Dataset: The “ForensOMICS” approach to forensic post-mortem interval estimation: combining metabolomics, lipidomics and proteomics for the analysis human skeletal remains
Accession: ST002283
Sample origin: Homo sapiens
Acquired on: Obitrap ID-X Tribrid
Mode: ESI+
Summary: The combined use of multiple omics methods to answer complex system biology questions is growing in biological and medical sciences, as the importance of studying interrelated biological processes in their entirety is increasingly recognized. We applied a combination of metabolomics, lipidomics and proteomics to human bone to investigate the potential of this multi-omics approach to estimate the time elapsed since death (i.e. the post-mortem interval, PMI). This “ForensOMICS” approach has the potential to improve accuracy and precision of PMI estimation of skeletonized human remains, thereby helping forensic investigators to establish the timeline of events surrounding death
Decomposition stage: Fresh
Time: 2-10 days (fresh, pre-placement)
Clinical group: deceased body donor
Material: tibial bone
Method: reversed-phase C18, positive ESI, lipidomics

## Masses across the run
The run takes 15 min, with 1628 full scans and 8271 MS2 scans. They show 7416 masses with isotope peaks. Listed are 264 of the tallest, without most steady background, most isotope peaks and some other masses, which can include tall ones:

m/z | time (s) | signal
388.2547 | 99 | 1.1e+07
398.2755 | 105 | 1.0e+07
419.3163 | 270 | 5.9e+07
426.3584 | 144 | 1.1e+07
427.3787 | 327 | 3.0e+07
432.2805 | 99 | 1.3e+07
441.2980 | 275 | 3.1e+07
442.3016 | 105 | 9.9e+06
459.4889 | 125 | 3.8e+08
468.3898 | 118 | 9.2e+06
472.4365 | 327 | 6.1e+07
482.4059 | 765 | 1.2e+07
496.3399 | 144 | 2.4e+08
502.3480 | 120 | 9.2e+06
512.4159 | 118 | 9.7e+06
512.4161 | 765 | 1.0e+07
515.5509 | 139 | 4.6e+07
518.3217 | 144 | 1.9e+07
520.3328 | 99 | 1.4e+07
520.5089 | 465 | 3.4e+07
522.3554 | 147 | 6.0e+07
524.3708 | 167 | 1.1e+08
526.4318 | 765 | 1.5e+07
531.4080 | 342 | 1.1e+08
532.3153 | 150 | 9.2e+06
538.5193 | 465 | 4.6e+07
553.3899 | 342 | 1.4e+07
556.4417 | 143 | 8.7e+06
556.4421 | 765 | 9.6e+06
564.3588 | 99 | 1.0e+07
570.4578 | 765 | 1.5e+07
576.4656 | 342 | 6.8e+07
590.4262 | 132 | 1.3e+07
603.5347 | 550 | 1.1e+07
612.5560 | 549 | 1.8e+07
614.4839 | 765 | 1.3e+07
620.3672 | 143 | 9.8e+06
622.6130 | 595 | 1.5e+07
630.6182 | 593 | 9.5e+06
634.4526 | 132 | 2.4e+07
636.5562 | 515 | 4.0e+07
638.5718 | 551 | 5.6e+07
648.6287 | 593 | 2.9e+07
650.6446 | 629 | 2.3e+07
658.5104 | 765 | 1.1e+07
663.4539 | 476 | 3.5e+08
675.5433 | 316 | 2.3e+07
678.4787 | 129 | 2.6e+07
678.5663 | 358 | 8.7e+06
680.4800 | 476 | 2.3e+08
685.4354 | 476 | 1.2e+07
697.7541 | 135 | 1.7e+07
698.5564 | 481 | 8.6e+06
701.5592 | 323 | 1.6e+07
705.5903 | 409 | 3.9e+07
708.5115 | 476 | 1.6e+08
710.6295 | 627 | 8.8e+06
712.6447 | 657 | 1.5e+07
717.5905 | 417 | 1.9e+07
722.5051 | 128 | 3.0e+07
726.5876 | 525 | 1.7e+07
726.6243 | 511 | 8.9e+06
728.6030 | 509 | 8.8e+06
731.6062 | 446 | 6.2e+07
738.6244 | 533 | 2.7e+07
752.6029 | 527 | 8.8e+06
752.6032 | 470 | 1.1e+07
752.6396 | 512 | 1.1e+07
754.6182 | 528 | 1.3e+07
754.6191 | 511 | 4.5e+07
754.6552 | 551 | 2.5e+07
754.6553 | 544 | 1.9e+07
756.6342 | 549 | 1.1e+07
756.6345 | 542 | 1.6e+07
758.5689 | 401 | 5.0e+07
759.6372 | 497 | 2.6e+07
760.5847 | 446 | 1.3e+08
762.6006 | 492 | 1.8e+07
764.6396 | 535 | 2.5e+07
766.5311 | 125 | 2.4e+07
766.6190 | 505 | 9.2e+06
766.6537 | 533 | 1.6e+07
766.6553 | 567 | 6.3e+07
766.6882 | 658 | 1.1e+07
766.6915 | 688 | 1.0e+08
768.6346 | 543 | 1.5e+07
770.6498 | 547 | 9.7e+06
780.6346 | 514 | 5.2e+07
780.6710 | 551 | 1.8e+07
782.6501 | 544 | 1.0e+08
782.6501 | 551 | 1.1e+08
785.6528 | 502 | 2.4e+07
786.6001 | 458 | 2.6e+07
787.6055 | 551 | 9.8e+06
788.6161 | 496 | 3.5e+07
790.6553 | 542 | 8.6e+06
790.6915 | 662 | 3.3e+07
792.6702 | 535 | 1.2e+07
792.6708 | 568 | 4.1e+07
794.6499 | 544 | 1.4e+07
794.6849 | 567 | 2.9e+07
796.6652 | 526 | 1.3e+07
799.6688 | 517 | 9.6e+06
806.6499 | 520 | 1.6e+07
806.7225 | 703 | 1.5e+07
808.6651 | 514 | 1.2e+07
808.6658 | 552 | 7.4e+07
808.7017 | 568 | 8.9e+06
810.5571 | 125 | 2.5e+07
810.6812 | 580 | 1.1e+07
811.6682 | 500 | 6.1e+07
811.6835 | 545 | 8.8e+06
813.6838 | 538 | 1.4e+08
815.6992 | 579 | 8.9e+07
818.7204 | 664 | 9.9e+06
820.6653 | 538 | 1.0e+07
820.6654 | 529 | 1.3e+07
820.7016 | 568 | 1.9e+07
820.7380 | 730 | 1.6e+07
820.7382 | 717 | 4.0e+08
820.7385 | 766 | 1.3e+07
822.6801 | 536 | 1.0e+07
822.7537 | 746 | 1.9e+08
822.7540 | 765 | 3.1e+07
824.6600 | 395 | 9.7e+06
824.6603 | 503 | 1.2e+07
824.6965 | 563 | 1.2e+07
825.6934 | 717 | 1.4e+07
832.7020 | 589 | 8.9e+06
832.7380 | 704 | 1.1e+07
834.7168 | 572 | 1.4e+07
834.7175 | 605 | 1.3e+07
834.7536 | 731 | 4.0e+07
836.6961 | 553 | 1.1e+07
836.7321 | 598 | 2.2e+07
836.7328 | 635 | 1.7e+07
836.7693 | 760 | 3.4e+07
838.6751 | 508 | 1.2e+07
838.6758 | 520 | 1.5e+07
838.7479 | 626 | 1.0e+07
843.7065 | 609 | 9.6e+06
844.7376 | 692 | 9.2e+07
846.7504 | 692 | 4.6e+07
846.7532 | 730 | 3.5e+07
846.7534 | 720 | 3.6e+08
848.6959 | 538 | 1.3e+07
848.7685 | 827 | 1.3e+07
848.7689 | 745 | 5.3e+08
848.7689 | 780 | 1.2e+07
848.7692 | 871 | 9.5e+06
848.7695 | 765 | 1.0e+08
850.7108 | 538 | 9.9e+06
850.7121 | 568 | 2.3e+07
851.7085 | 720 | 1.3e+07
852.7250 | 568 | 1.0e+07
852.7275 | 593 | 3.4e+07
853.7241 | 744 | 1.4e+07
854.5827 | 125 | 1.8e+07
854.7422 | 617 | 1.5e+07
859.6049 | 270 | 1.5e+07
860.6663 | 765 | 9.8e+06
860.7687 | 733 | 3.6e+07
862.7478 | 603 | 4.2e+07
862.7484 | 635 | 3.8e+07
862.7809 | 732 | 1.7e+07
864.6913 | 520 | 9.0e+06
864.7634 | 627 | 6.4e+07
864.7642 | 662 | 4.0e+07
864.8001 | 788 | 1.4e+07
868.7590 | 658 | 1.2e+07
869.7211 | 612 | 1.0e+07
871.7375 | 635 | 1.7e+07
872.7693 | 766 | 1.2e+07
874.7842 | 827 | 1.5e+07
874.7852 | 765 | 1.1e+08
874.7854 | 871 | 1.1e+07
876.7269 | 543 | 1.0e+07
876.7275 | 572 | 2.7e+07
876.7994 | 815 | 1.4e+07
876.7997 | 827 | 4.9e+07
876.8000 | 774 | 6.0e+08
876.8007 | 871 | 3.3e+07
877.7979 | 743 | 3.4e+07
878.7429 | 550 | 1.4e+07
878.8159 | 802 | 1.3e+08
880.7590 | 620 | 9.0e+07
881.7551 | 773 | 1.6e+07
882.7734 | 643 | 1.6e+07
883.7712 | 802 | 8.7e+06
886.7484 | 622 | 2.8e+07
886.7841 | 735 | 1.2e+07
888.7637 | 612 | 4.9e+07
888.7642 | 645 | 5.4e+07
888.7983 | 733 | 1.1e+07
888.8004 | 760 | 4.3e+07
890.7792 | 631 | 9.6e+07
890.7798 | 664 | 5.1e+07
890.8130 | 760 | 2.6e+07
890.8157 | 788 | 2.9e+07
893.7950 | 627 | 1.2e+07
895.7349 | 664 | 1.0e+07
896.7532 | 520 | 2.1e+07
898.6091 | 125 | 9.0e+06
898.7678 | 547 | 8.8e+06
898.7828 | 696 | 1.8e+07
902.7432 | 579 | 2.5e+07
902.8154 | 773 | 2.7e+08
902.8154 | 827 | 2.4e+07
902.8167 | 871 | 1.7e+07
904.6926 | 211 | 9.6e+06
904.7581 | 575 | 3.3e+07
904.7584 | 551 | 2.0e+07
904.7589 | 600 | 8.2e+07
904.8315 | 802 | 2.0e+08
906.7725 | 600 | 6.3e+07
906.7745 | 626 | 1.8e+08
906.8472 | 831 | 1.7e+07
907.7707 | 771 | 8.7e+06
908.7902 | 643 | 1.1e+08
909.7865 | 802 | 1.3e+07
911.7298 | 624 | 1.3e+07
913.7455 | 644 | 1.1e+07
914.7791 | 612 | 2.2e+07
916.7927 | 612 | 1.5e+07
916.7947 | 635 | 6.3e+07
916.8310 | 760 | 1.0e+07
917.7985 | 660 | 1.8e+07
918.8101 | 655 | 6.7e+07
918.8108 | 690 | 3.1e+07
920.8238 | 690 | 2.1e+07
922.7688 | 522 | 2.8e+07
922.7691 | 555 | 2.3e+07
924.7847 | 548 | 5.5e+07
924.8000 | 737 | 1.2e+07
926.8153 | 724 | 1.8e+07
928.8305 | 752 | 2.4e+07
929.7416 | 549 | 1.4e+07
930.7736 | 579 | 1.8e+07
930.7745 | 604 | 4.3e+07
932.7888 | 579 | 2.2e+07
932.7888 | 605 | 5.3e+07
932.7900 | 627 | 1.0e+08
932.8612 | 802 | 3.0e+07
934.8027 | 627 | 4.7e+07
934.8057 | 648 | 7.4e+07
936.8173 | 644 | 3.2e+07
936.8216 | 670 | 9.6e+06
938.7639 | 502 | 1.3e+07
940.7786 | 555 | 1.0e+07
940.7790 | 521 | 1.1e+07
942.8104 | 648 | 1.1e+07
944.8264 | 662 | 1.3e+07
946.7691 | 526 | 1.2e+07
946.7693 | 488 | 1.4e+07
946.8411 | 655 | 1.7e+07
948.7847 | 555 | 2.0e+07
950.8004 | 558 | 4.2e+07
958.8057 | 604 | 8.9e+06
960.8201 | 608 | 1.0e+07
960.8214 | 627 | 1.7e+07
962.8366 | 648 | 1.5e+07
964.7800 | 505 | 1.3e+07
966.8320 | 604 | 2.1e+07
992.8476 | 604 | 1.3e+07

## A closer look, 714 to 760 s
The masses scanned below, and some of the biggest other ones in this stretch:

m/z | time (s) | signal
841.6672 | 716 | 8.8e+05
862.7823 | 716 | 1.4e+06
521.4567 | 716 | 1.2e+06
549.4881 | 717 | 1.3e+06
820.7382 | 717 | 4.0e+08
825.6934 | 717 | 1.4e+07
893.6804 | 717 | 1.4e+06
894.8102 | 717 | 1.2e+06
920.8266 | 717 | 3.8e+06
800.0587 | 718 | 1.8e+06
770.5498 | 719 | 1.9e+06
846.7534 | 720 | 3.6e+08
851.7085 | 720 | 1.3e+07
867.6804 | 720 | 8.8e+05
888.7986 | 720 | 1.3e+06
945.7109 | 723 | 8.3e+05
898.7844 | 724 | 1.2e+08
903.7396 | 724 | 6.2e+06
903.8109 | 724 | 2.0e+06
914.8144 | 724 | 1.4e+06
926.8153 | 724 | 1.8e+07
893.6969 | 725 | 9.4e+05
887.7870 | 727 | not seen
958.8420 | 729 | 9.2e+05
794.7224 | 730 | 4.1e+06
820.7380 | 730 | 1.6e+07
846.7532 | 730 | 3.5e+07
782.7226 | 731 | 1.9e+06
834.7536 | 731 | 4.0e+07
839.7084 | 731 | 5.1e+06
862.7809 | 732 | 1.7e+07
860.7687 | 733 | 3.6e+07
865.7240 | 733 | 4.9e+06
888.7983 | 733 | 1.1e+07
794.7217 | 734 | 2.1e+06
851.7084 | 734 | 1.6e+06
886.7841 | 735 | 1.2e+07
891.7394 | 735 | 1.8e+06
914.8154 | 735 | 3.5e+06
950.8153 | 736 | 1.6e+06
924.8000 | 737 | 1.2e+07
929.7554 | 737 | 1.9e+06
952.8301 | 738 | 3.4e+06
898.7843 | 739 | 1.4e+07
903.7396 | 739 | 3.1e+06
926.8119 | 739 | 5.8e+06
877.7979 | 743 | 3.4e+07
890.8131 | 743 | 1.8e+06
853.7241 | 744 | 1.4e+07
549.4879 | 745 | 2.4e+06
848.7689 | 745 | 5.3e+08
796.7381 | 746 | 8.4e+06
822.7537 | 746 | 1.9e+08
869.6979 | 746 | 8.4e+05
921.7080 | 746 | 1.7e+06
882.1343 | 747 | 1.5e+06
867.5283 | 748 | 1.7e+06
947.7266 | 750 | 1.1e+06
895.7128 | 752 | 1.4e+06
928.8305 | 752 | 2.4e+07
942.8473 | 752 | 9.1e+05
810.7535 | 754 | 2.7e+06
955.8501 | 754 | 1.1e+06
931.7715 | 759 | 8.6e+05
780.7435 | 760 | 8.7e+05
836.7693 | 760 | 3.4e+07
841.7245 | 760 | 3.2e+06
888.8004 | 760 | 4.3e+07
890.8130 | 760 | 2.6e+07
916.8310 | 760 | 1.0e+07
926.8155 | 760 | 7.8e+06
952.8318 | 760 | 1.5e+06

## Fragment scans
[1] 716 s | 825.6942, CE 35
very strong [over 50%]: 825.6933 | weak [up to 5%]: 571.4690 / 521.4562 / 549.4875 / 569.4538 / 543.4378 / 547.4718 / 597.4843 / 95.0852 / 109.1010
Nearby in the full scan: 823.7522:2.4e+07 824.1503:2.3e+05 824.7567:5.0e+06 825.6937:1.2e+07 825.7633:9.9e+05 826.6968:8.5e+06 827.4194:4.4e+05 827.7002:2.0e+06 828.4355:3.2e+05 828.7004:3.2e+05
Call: Likely formula C51H94O6 ([M+Na]+, ion C51H94NaO6+). Class: Glycerolipids.
Peaks:
- m/z 95.0852 C7H11+
- m/z 109.1010 C8H13+
- m/z 521.4562 C33H61O4+
- m/z 547.4718 C35H63O4+
- m/z 549.4875 C35H65O4+
- m/z 569.4538 C35H62NaO4+
- m/z 597.4843 C37H66NaO4+
- m/z 825.6933 precursor

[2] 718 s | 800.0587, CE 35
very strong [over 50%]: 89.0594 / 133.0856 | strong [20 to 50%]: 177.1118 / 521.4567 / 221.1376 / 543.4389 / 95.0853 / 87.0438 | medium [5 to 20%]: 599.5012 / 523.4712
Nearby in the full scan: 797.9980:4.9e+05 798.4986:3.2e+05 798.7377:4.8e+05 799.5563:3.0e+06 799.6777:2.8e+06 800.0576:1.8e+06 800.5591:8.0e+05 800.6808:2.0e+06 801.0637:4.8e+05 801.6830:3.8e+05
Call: Small ions: 95.0853 C7H11+, 89.0594 C4H9O2+, 87.0438 C4H7O2+. Often a marker: 89.0594 (polyethylene glycol unit); isomers are possible. The spectrum may be mixed.

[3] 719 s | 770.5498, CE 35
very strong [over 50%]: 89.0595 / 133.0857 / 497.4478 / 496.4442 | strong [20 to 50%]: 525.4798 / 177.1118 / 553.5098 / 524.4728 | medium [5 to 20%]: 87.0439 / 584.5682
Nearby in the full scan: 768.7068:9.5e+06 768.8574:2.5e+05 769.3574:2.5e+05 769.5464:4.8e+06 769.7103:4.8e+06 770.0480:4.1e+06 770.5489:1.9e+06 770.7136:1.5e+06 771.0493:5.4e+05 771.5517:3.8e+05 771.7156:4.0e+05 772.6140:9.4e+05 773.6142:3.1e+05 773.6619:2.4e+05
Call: Small ions: 89.0595 C4H9O2+, 87.0439 C4H7O2+. Often a marker: 89.0595 (polyethylene glycol unit); isomers are possible. The spectrum may be mixed.

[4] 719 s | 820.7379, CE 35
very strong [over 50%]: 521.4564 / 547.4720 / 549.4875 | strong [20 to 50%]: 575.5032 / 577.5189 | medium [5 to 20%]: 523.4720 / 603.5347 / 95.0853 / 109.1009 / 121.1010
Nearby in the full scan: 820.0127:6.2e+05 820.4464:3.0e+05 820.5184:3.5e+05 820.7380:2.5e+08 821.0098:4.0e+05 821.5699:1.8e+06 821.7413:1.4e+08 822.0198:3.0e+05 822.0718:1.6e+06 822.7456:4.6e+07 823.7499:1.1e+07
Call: Appears at about the same time as scan 1, and together they fit one molecule, C51H94O6, as [M+Na]+ there and [M+NH4]+ here. Level 3: TG 48:2 | C51H94O6 | [M+NH4]+.
Peaks:
- m/z 95.0853 C7H11+
- m/z 109.1009 C8H13+
- m/z 121.1010 C9H13+
- m/z 521.4564 C33H61O4+
- m/z 523.4720 C33H63O4+
- m/z 547.4720 C35H63O4+
- m/z 549.4875 C35H65O4+
- m/z 575.5032 C37H67O4+
- m/z 577.5189 C37H69O4+
- m/z 603.5347 C39H71O4+

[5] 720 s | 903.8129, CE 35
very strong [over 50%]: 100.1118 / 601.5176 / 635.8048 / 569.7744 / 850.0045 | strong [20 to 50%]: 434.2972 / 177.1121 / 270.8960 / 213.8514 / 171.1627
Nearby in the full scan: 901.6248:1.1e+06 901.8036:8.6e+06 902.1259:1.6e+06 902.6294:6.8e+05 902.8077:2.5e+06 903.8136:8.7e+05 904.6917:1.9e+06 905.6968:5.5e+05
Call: Ion formula probably C56H107N2O6+. Another ion of the same compound would help confirm this.

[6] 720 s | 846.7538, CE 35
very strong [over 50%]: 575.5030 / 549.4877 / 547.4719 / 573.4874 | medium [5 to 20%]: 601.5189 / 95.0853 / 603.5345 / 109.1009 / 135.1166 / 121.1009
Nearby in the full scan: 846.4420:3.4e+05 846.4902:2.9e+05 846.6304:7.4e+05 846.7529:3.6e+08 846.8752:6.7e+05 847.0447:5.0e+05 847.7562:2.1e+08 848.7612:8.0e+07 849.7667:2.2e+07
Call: Lipid: TG 50:3 (C53H96O6, [M+NH4]+).
Peaks:
- m/z 95.0853 C7H11+
- m/z 109.1009 C8H13+
- m/z 121.1009 C9H13+
- m/z 135.1166 C10H15+
- m/z 547.4719 C35H63O4+
- m/z 549.4877 C35H65O4+
- m/z 573.4874 C37H65O4+
- m/z 575.5030 C37H67O4+
- m/z 601.5189 C39H69O4+
- m/z 603.5345 C39H71O4+

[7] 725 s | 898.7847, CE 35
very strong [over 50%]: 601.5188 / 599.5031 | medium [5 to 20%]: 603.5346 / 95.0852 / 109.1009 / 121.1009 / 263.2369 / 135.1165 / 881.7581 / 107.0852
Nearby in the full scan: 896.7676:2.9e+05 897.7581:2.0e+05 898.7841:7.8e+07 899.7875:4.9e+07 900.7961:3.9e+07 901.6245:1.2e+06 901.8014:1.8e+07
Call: Level 3: TG 54:5 | C57H100O6 | [M+NH4]+.
Peaks:
- m/z 95.0852 C7H11+
- m/z 107.0852 C8H11+
- m/z 109.1009 C8H13+
- m/z 121.1009 C9H13+
- m/z 135.1165 C10H15+
- m/z 263.2369 C18H31O+
- m/z 599.5031 C39H67O4+
- m/z 601.5188 C39H69O4+
- m/z 603.5346 C39H71O4+
- m/z 881.7581 C57H101O6+ loss of NH3

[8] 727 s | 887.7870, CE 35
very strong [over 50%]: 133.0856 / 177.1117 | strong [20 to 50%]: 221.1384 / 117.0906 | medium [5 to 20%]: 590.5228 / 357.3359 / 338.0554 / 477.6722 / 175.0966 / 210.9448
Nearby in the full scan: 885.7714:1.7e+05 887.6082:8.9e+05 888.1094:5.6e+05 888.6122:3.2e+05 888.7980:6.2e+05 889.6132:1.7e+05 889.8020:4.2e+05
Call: Ion formula probably C56H104NO6+.

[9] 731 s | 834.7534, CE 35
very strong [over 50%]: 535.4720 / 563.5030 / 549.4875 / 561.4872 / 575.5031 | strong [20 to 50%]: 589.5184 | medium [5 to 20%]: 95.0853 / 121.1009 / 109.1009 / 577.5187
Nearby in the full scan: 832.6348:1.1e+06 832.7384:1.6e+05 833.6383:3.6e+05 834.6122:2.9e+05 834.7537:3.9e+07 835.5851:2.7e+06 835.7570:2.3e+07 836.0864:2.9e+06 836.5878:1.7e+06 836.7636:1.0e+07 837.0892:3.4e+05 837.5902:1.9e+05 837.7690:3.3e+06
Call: Lipid: TG 49:2 (C52H96O6, [M+NH4]+).
Peaks:
- m/z 95.0853 C7H11+
- m/z 109.1009 C8H13+
- m/z 121.1009 C9H13+
- m/z 535.4720 C34H63O4+
- m/z 549.4875 C35H65O4+
- m/z 561.4872 C36H65O4+
- m/z 563.5030 C36H67O4+
- m/z 575.5031 C37H67O4+
- m/z 577.5187 C37H69O4+
- m/z 589.5184 C38H69O4+

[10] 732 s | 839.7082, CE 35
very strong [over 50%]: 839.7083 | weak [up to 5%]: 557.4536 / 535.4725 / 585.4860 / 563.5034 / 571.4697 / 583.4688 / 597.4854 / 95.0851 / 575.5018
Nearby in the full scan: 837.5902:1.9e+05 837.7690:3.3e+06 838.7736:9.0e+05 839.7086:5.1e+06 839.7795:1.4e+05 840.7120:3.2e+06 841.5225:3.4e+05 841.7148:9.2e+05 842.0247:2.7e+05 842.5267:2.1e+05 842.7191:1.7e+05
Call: Appears at about the same time as scan 9, and together they fit one molecule, C52H96O6, as [M+NH4]+ there and [M+Na]+ here. The ion is then C52H96NaO6+.
Peaks:
- m/z 95.0851 C7H11+
- m/z 535.4725 C34H63O4+
- m/z 563.5034 C36H67O4+
- m/z 583.4688 C36H64NaO4+
- m/z 597.4854 C37H66NaO4+
- m/z 839.7083 precursor

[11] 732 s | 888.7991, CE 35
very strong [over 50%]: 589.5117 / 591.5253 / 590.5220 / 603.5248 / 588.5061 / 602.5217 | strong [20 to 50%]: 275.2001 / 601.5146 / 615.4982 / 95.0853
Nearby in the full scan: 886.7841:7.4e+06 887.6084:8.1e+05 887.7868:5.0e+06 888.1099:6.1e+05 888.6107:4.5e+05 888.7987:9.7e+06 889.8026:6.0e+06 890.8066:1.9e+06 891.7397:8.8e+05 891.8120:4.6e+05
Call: [M+NH4]+ of TG 53:3, C56H102O6 (rule-based lipid annotation).
Peaks:
- m/z 95.0853 C7H11+
- m/z 275.2001 C18H27O2+

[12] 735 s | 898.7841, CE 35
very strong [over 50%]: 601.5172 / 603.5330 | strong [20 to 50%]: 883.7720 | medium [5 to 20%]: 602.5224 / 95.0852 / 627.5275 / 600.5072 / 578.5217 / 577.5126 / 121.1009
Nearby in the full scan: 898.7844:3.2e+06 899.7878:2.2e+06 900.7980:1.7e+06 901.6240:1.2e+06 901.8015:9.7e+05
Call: [M+NH4]+ of TG 54:5, C57H100O6 (rule-based lipid annotation).
Peaks:
- m/z 95.0852 C7H11+
- m/z 121.1009 C9H13+
- m/z 601.5172 C39H69O4+
- m/z 603.5330 C39H71O4+

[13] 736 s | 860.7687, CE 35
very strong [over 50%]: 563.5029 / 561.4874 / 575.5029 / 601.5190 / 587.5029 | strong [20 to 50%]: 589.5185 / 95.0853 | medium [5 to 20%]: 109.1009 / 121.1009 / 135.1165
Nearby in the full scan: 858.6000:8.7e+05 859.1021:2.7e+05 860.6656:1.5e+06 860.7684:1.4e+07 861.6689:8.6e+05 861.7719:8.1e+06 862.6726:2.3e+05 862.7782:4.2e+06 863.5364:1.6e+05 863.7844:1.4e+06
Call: [M+NH4]+ of TG 51:3, C54H98O6 (rule-based lipid annotation).
Peaks:
- m/z 95.0853 C7H11+
- m/z 109.1009 C8H13+
- m/z 121.1009 C9H13+
- m/z 135.1165 C10H15+
- m/z 561.4874 C36H65O4+
- m/z 563.5029 C36H67O4+
- m/z 575.5029 C37H67O4+
- m/z 587.5029 C38H67O4+
- m/z 589.5185 C38H69O4+
- m/z 601.5190 C39H69O4+

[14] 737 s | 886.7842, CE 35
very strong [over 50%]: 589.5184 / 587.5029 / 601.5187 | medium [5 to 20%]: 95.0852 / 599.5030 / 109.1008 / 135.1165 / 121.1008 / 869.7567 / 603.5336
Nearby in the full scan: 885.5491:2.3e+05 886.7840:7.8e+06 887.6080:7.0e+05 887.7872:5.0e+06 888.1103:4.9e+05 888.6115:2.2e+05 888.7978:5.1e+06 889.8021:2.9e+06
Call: [M+NH4]+ of TG 53:4, C56H100O6 (rule-based lipid annotation).
Peaks:
- m/z 95.0852 C7H11+
- m/z 109.1008 C8H13+
- m/z 121.1008 C9H13+
- m/z 135.1165 C10H15+
- m/z 587.5029 C38H67O4+
- m/z 589.5184 C38H69O4+
- m/z 599.5030 C39H67O4+
- m/z 601.5187 C39H69O4+
- m/z 603.5336 C39H71O4+
- m/z 869.7567 C56H101O6+ loss of NH3

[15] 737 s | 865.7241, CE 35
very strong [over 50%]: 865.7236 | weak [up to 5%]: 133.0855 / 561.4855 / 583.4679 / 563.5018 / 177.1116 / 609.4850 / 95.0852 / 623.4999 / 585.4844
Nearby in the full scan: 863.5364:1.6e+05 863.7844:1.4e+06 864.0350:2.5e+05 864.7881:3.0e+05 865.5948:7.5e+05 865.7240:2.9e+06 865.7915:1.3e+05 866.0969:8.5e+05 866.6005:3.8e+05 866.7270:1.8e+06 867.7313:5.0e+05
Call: Appears at about the same time as scan 13, and together they fit one molecule, C54H98O6, as [M+NH4]+ there and [M+Na]+ here. The ion is then C54H98NaO6+.
Peaks:
- m/z 95.0852 C7H11+
- m/z 583.4679 C36H64NaO4+
- m/z 609.4850 C38H66NaO4+
- m/z 623.4999 C39H68NaO4+
- m/z 865.7236 precursor

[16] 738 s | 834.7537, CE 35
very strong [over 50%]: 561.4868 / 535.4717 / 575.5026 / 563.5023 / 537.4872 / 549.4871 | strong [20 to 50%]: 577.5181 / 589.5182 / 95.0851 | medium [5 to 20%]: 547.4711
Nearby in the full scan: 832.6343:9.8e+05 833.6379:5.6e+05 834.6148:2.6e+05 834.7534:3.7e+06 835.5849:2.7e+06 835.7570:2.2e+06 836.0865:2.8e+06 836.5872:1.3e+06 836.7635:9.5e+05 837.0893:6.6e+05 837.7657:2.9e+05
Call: Lipid: TG 49:2 (C52H96O6, [M+NH4]+).
Peaks:
- m/z 95.0851 C7H11+
- m/z 535.4717 C34H63O4+
- m/z 537.4872 C34H65O4+
- m/z 547.4711 C35H63O4+
- m/z 549.4871 C35H65O4+
- m/z 561.4868 C36H65O4+
- m/z 563.5023 C36H67O4+
- m/z 575.5026 C37H67O4+
- m/z 577.5181 C37H69O4+
- m/z 589.5182 C38H69O4+

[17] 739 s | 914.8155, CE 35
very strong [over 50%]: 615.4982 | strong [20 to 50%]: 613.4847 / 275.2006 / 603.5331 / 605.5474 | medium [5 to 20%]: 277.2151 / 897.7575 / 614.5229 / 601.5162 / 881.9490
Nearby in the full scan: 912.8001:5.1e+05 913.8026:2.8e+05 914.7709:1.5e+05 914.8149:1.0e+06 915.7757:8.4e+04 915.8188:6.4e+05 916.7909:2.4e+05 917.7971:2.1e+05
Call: Ion formula probably C58H108NO6+.
Peaks:
- m/z 275.2006 C18H27O2+
- m/z 277.2151 C18H29O2+
- m/z 601.5162 C39H69O4+
- m/z 603.5331 C39H71O4+
- m/z 605.5474 C39H73O4+
- m/z 614.5229 C40H70O4+•
- m/z 615.4982 C39H67O5+

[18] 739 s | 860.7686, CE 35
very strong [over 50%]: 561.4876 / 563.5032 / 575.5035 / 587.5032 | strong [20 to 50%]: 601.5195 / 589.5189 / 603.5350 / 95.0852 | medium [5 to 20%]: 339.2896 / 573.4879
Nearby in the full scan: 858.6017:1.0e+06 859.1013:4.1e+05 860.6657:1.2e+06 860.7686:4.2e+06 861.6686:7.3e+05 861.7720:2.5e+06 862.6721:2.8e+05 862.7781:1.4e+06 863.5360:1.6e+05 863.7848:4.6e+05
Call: [M+NH4]+ of TG 51:3, C54H98O6 (rule-based lipid annotation).
Peaks:
- m/z 95.0852 C7H11+
- m/z 339.2896 C21H39O3+
- m/z 561.4876 C36H65O4+
- m/z 563.5032 C36H67O4+
- m/z 573.4879 C37H65O4+
- m/z 575.5035 C37H67O4+
- m/z 587.5032 C38H67O4+
- m/z 589.5189 C38H69O4+
- m/z 601.5195 C39H69O4+
- m/z 603.5350 C39H71O4+

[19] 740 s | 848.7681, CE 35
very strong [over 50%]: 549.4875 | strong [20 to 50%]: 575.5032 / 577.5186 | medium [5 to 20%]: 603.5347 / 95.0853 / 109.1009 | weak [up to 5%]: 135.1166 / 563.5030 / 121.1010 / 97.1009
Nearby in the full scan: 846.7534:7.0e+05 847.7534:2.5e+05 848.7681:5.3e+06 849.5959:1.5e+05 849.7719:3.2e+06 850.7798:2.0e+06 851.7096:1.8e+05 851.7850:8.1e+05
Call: Level 3: TG 50:2 | C53H98O6 | [M+NH4]+.
Peaks:
- m/z 95.0853 C7H11+
- m/z 97.1009 C7H13+
- m/z 109.1009 C8H13+
- m/z 121.1010 C9H13+
- m/z 135.1166 C10H15+
- m/z 549.4875 C35H65O4+
- m/z 563.5030 C36H67O4+
- m/z 575.5032 C37H67O4+
- m/z 577.5186 C37H69O4+
- m/z 603.5347 C39H71O4+

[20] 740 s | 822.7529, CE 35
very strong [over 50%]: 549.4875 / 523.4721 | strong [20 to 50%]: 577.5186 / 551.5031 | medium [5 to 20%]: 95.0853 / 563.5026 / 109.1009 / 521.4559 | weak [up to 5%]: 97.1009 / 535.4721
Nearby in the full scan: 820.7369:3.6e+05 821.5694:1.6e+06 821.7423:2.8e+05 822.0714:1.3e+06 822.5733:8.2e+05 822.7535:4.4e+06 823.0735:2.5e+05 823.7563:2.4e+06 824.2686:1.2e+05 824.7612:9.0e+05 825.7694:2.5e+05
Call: [M+NH4]+ of TG 48:1, C51H96O6 (rule-based lipid annotation).
Peaks:
- m/z 95.0853 C7H11+
- m/z 97.1009 C7H13+
- m/z 109.1009 C8H13+
- m/z 521.4559 C33H61O4+
- m/z 523.4721 C33H63O4+
- m/z 535.4721 C34H63O4+
- m/z 549.4875 C35H65O4+
- m/z 551.5031 C35H67O4+
- m/z 563.5026 C36H67O4+
- m/z 577.5186 C37H69O4+

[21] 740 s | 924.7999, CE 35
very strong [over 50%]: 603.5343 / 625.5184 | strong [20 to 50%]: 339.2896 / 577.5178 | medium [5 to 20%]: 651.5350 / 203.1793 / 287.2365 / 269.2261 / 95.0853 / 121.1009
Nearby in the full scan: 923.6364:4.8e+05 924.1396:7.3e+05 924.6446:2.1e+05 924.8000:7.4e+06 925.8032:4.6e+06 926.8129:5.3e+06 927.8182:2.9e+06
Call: triacylglycerol; TG 56:6; C59H102O6; [M+NH4]+.
Peaks:
- m/z 95.0853 C7H11+
- m/z 121.1009 C9H13+
- m/z 203.1793 C15H23+
- m/z 269.2261 C20H29+
- m/z 287.2365 C20H31O+
- m/z 339.2896 C21H39O3+
- m/z 577.5178 C37H69O4+
- m/z 603.5343 C39H71O4+
- m/z 625.5184 C41H69O4+
- m/z 651.5350 C43H71O4+

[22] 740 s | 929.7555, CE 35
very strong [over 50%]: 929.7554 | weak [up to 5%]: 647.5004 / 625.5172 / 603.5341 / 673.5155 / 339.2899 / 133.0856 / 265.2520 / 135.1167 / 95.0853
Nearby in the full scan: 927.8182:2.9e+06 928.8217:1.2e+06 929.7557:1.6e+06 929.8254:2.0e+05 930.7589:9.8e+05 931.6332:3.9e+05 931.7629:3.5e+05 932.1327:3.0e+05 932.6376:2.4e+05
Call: Comes out with scan 21, and together they fit one molecule, C59H102O6, as [M+NH4]+ there and [M+Na]+ here. That would make the ion C59H102NaO6+.
Peaks:
- m/z 95.0853 C7H11+
- m/z 135.1167 C10H15+
- m/z 265.2520 C18H33O+
- m/z 339.2899 C21H39O3+
- m/z 603.5341 C39H71O4+
- m/z 673.5155 C43H70NaO4+
- m/z 929.7554 precursor

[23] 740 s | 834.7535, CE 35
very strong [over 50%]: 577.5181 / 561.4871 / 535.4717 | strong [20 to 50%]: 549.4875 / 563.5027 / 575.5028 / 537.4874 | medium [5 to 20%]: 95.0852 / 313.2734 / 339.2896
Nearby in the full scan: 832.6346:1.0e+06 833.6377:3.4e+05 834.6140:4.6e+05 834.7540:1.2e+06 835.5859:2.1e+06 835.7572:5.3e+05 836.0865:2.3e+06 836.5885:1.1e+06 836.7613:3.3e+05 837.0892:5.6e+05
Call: [M+NH4]+ of TG 49:2, C52H96O6 (rule-based lipid annotation).
Peaks:
- m/z 95.0852 C7H11+
- m/z 313.2734 C19H37O3+
- m/z 339.2896 C21H39O3+
- m/z 535.4717 C34H63O4+
- m/z 537.4874 C34H65O4+
- m/z 549.4875 C35H65O4+
- m/z 561.4871 C36H65O4+
- m/z 563.5027 C36H67O4+
- m/z 575.5028 C37H67O4+
- m/z 577.5181 C37H69O4+

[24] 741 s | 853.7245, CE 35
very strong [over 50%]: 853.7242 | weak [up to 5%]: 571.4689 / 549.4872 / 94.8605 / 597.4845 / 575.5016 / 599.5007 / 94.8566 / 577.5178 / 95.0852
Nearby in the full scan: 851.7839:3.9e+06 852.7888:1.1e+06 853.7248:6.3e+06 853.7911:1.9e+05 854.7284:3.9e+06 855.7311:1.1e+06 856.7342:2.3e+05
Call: Comes out with scan 19, and together they fit one molecule, C53H98O6, as [M+NH4]+ there and [M+Na]+ here. That would make the ion C53H98NaO6+.
Peaks:
- m/z 95.0852 C7H11+
- m/z 549.4872 C35H65O4+
- m/z 597.4845 C37H66NaO4+
- m/z 853.7242 precursor

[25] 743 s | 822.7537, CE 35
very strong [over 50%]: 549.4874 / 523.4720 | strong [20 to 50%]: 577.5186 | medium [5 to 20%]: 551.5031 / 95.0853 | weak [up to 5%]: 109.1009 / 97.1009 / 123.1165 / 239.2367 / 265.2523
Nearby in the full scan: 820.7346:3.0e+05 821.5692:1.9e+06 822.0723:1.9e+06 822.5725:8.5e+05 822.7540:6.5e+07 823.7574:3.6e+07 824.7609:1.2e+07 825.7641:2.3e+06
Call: triacylglycerol; TG 48:1; C51H96O6; [M+NH4]+.
Peaks:
- m/z 95.0853 C7H11+
- m/z 109.1009 C8H13+
- m/z 523.4720 C33H63O4+
- m/z 549.4874 C35H65O4+
- m/z 551.5031 C35H67O4+
- m/z 577.5186 C37H69O4+

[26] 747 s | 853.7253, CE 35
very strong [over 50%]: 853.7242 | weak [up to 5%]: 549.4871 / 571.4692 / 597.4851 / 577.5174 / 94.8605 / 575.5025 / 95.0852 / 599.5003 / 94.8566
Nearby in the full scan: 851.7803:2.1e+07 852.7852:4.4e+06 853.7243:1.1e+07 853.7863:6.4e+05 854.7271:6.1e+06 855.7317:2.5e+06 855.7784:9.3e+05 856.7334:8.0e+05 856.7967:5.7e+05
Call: Comes out with scan 19, and the two masses fit one molecule, C53H98O6, as [M+NH4]+ there and [M+Na]+ here. So this ion is probably C53H98NaO6+.
Peaks:
- m/z 95.0852 C7H11+
- m/z 549.4871 C35H65O4+
- m/z 575.5025 C37H67O4+
- m/z 597.4851 C37H66NaO4+
- m/z 853.7242 precursor

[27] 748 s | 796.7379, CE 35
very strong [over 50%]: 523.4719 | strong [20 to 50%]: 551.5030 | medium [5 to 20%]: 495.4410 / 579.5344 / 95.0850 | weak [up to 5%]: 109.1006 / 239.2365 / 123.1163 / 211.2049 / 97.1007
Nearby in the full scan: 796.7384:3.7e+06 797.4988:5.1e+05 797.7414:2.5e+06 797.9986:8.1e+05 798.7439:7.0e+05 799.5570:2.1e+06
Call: [M+NH4]+ of TG 46:0, C49H94O6 (rule-based lipid annotation).
Peaks:
- m/z 95.0850 C7H11+
- m/z 109.1006 C8H13+
- m/z 495.4410 C31H59O4+
- m/z 523.4719 C33H63O4+
- m/z 551.5030 C35H67O4+
- m/z 579.5344 C37H71O4+

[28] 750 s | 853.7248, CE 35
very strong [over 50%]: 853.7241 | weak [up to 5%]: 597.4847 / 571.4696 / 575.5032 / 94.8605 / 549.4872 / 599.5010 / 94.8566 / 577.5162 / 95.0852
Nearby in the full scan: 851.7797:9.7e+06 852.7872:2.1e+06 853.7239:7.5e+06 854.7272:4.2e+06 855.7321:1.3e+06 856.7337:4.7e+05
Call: Elutes with scan 19, and the two masses fit one molecule, C53H98O6, as [M+NH4]+ there and [M+Na]+ here. The ion is then C53H98NaO6+.
Peaks:
- m/z 95.0852 C7H11+
- m/z 549.4872 C35H65O4+
- m/z 575.5032 C37H67O4+
- m/z 597.4847 C37H66NaO4+
- m/z 853.7241 precursor

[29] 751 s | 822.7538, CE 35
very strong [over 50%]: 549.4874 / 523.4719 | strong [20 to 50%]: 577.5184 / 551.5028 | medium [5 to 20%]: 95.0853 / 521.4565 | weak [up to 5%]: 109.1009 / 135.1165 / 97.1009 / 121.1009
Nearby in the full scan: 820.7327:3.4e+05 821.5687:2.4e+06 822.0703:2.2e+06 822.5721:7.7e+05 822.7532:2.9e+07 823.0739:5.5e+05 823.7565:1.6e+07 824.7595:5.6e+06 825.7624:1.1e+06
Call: [M+NH4]+ of TG 48:1, C51H96O6 (rule-based lipid annotation).
Peaks:
- m/z 95.0853 C7H11+
- m/z 109.1009 C8H13+
- m/z 521.4565 C33H61O4+
- m/z 523.4719 C33H63O4+
- m/z 549.4874 C35H65O4+
- m/z 551.5028 C35H67O4+
- m/z 577.5184 C37H69O4+

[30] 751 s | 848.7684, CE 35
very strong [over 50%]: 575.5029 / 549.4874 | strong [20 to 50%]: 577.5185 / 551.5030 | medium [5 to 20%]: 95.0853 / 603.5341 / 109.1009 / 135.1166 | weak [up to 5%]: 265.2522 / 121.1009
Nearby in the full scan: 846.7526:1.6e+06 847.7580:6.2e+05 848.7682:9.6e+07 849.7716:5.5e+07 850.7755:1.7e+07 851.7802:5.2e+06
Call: [M+NH4]+ of TG 50:2, C53H98O6 (rule-based lipid annotation). Only the total of carbons and double bonds is known.
Peaks:
- m/z 95.0853 C7H11+
- m/z 109.1009 C8H13+
- m/z 135.1166 C10H15+
- m/z 265.2522 C18H33O+
- m/z 549.4874 C35H65O4+
- m/z 551.5030 C35H67O4+
- m/z 575.5029 C37H67O4+
- m/z 577.5185 C37H69O4+
- m/z 603.5341 C39H71O4+

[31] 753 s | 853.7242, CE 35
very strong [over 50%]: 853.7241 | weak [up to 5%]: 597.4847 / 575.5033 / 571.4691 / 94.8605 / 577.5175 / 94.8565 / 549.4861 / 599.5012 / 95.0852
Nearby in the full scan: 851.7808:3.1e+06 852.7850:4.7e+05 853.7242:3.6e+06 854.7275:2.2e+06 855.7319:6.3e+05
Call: This mass peaks at the same time as that of scan 19, and the two masses fit one molecule, C53H98O6, as [M+NH4]+ there and [M+Na]+ here. The ion is then C53H98NaO6+.
Peaks:
- m/z 95.0852 C7H11+
- m/z 575.5033 C37H67O4+
- m/z 597.4847 C37H66NaO4+
- m/z 853.7241 precursor

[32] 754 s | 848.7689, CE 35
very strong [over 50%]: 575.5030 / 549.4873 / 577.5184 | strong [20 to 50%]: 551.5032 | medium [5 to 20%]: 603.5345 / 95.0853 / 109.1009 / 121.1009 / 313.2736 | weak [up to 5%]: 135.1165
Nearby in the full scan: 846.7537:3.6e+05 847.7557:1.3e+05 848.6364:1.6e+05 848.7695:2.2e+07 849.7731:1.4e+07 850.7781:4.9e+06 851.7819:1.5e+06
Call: triacylglycerol; TG 50:2; C53H98O6; [M+NH4]+.
Peaks:
- m/z 95.0853 C7H11+
- m/z 109.1009 C8H13+
- m/z 121.1009 C9H13+
- m/z 135.1165 C10H15+
- m/z 313.2736 C19H37O3+
- m/z 549.4873 C35H65O4+
- m/z 551.5032 C35H67O4+
- m/z 575.5030 C37H67O4+
- m/z 577.5184 C37H69O4+
- m/z 603.5345 C39H71O4+

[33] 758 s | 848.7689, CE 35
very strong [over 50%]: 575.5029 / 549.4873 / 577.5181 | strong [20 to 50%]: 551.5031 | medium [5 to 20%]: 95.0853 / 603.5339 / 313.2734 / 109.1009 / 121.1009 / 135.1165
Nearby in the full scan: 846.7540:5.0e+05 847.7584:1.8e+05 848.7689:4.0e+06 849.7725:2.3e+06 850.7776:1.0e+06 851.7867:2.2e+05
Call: Lipid: TG 50:2 (C53H98O6, [M+NH4]+). Sum composition; the individual chains are not resolved.
Peaks:
- m/z 95.0853 C7H11+
- m/z 109.1009 C8H13+
- m/z 121.1009 C9H13+
- m/z 135.1165 C10H15+
- m/z 313.2734 C19H37O3+
- m/z 549.4873 C35H65O4+
- m/z 551.5031 C35H67O4+
- m/z 575.5029 C37H67O4+
- m/z 577.5181 C37H69O4+
- m/z 603.5339 C39H71O4+

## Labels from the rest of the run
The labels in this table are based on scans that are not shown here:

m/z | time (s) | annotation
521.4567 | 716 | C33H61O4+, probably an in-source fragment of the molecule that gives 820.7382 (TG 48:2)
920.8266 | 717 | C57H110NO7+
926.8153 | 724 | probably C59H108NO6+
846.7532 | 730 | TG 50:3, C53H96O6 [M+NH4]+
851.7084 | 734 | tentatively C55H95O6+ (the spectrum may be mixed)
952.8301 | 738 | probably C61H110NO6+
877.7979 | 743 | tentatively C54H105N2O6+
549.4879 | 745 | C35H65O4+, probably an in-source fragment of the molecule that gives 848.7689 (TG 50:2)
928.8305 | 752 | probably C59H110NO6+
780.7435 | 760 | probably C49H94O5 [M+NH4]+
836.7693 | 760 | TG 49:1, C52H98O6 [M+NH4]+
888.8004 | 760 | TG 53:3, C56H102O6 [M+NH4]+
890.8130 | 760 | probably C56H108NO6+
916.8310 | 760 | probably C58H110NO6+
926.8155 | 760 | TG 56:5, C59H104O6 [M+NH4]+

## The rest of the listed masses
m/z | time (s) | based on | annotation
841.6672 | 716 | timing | probably [M+K]+ of the molecule that gives 820.7382 (TG 48:2)
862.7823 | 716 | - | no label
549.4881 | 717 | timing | probably an in-source fragment of the molecule that gives 820.7382 (TG 48:2)
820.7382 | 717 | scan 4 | TG 48:2, C51H94O6 [M+NH4]+
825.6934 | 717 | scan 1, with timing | probably [M+Na]+ of the molecule that gives 820.7382 (TG 48:2)
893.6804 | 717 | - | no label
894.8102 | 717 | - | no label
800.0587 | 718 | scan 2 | no label
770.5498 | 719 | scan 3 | no label
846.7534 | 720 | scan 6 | TG 50:3, C53H96O6 [M+NH4]+
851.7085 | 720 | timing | probably [M+Na]+ of the molecule that gives 846.7534 (TG 50:3)
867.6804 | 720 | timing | probably [M+K]+ of the molecule that gives 846.7534 (TG 50:3)
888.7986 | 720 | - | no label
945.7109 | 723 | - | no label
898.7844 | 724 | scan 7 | TG 54:5, C57H100O6 [M+NH4]+
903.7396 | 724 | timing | probably [M+Na]+ of the molecule that gives 898.7844 (TG 54:5)
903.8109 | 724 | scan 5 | tentatively C56H107N2O6+
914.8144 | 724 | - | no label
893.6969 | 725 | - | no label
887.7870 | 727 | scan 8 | perhaps an isotope peak of C56H104NO6+ (not in the survey scan, so doubtful)
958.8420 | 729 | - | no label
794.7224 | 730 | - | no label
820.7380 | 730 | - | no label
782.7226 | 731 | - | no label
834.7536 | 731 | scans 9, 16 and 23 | TG 49:2, C52H96O6 [M+NH4]+
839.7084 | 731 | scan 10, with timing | probably [M+Na]+ of the molecule that gives 834.7536 (TG 49:2)
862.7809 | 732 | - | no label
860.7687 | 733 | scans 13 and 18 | TG 51:3, C54H98O6 [M+NH4]+
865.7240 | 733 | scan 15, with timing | probably [M+Na]+ of the molecule that gives 860.7687 (TG 51:3)
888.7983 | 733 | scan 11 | TG 53:3, C56H102O6 [M+NH4]+
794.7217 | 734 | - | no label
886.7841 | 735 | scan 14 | TG 53:4, C56H100O6 [M+NH4]+
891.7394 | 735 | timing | probably [M+Na]+ of the molecule that gives 886.7841 (TG 53:4)
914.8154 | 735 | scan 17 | tentatively C58H108NO6+
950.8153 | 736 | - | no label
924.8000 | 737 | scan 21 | TG 56:6, C59H102O6 [M+NH4]+
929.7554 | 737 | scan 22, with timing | probably [M+Na]+ of the molecule that gives 924.8000 (TG 56:6)
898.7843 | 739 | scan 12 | TG 54:5, C57H100O6 [M+NH4]+
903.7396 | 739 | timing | probably [M+Na]+ of the molecule that gives 898.7843 (TG 54:5)
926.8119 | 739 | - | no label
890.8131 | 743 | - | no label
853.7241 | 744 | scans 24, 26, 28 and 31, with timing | probably [M+Na]+ of the molecule that gives 848.7689 (TG 50:2)
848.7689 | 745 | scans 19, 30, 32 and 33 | TG 50:2, C53H98O6 [M+NH4]+
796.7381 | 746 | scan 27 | TG 46:0, C49H94O6 [M+NH4]+
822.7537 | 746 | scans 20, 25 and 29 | TG 48:1, C51H96O6 [M+NH4]+
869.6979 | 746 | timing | probably [M+K]+ of the molecule that gives 848.7689 (TG 50:2)
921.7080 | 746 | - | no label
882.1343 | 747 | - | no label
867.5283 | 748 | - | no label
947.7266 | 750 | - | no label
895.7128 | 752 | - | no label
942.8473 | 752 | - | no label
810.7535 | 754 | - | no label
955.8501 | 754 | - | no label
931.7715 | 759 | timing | probably [M+Na]+ of the molecule that gives 926.8155 (TG 56:5)
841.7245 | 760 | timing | probably [M+Na]+ of the molecule that gives 836.7693 (TG 49:1)
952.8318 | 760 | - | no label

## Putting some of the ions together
- At 717 s, 5 masses probably come from one molecule, TG 48:2 (C51H94O6): 820.7382 [M+NH4]+, 825.6934 [M+Na]+, 841.6672 [M+K]+, 521.4567 fragment and 549.4881 fragment.
- At 720 s, 3 masses probably come from one molecule, TG 50:3 (C53H96O6): 846.7534 [M+NH4]+, 851.7085 [M+Na]+ and 867.6804 [M+K]+.
- At 724 s, 2 masses probably come from one molecule, TG 54:5 (C57H100O6): 898.7844 [M+NH4]+ and 903.7396 [M+Na]+.
- At 731 s, 2 masses probably come from one molecule, TG 49:2 (C52H96O6): 834.7536 [M+NH4]+ and 839.7084 [M+Na]+.
- At 733 s, 2 masses probably come from one molecule, TG 51:3 (C54H98O6): 860.7687 [M+NH4]+ and 865.7240 [M+Na]+.
- At 735 s, 2 masses probably come from one molecule, TG 53:4 (C56H100O6): 886.7841 [M+NH4]+ and 891.7394 [M+Na]+.
- At 737 s, 2 masses probably come from one molecule, TG 56:6 (C59H102O6): 924.8000 [M+NH4]+ and 929.7554 [M+Na]+.
- At 739 s, 2 masses probably come from one molecule, TG 54:5 (C57H100O6): 898.7843 [M+NH4]+ and 903.7396 [M+Na]+.
- At 745 s, 4 masses probably come from one molecule, TG 50:2 (C53H98O6): 848.7689 [M+NH4]+, 853.7241 [M+Na]+, 869.6979 [M+K]+ and 549.4879 fragment.
- At 760 s, 2 masses probably come from one molecule, TG 49:1 (C52H98O6): 836.7693 [M+NH4]+ and 841.7245 [M+Na]+.
- At 760 s, 2 masses probably come from one molecule, TG 56:5 (C59H104O6): 926.8155 [M+NH4]+ and 931.7715 [M+Na]+.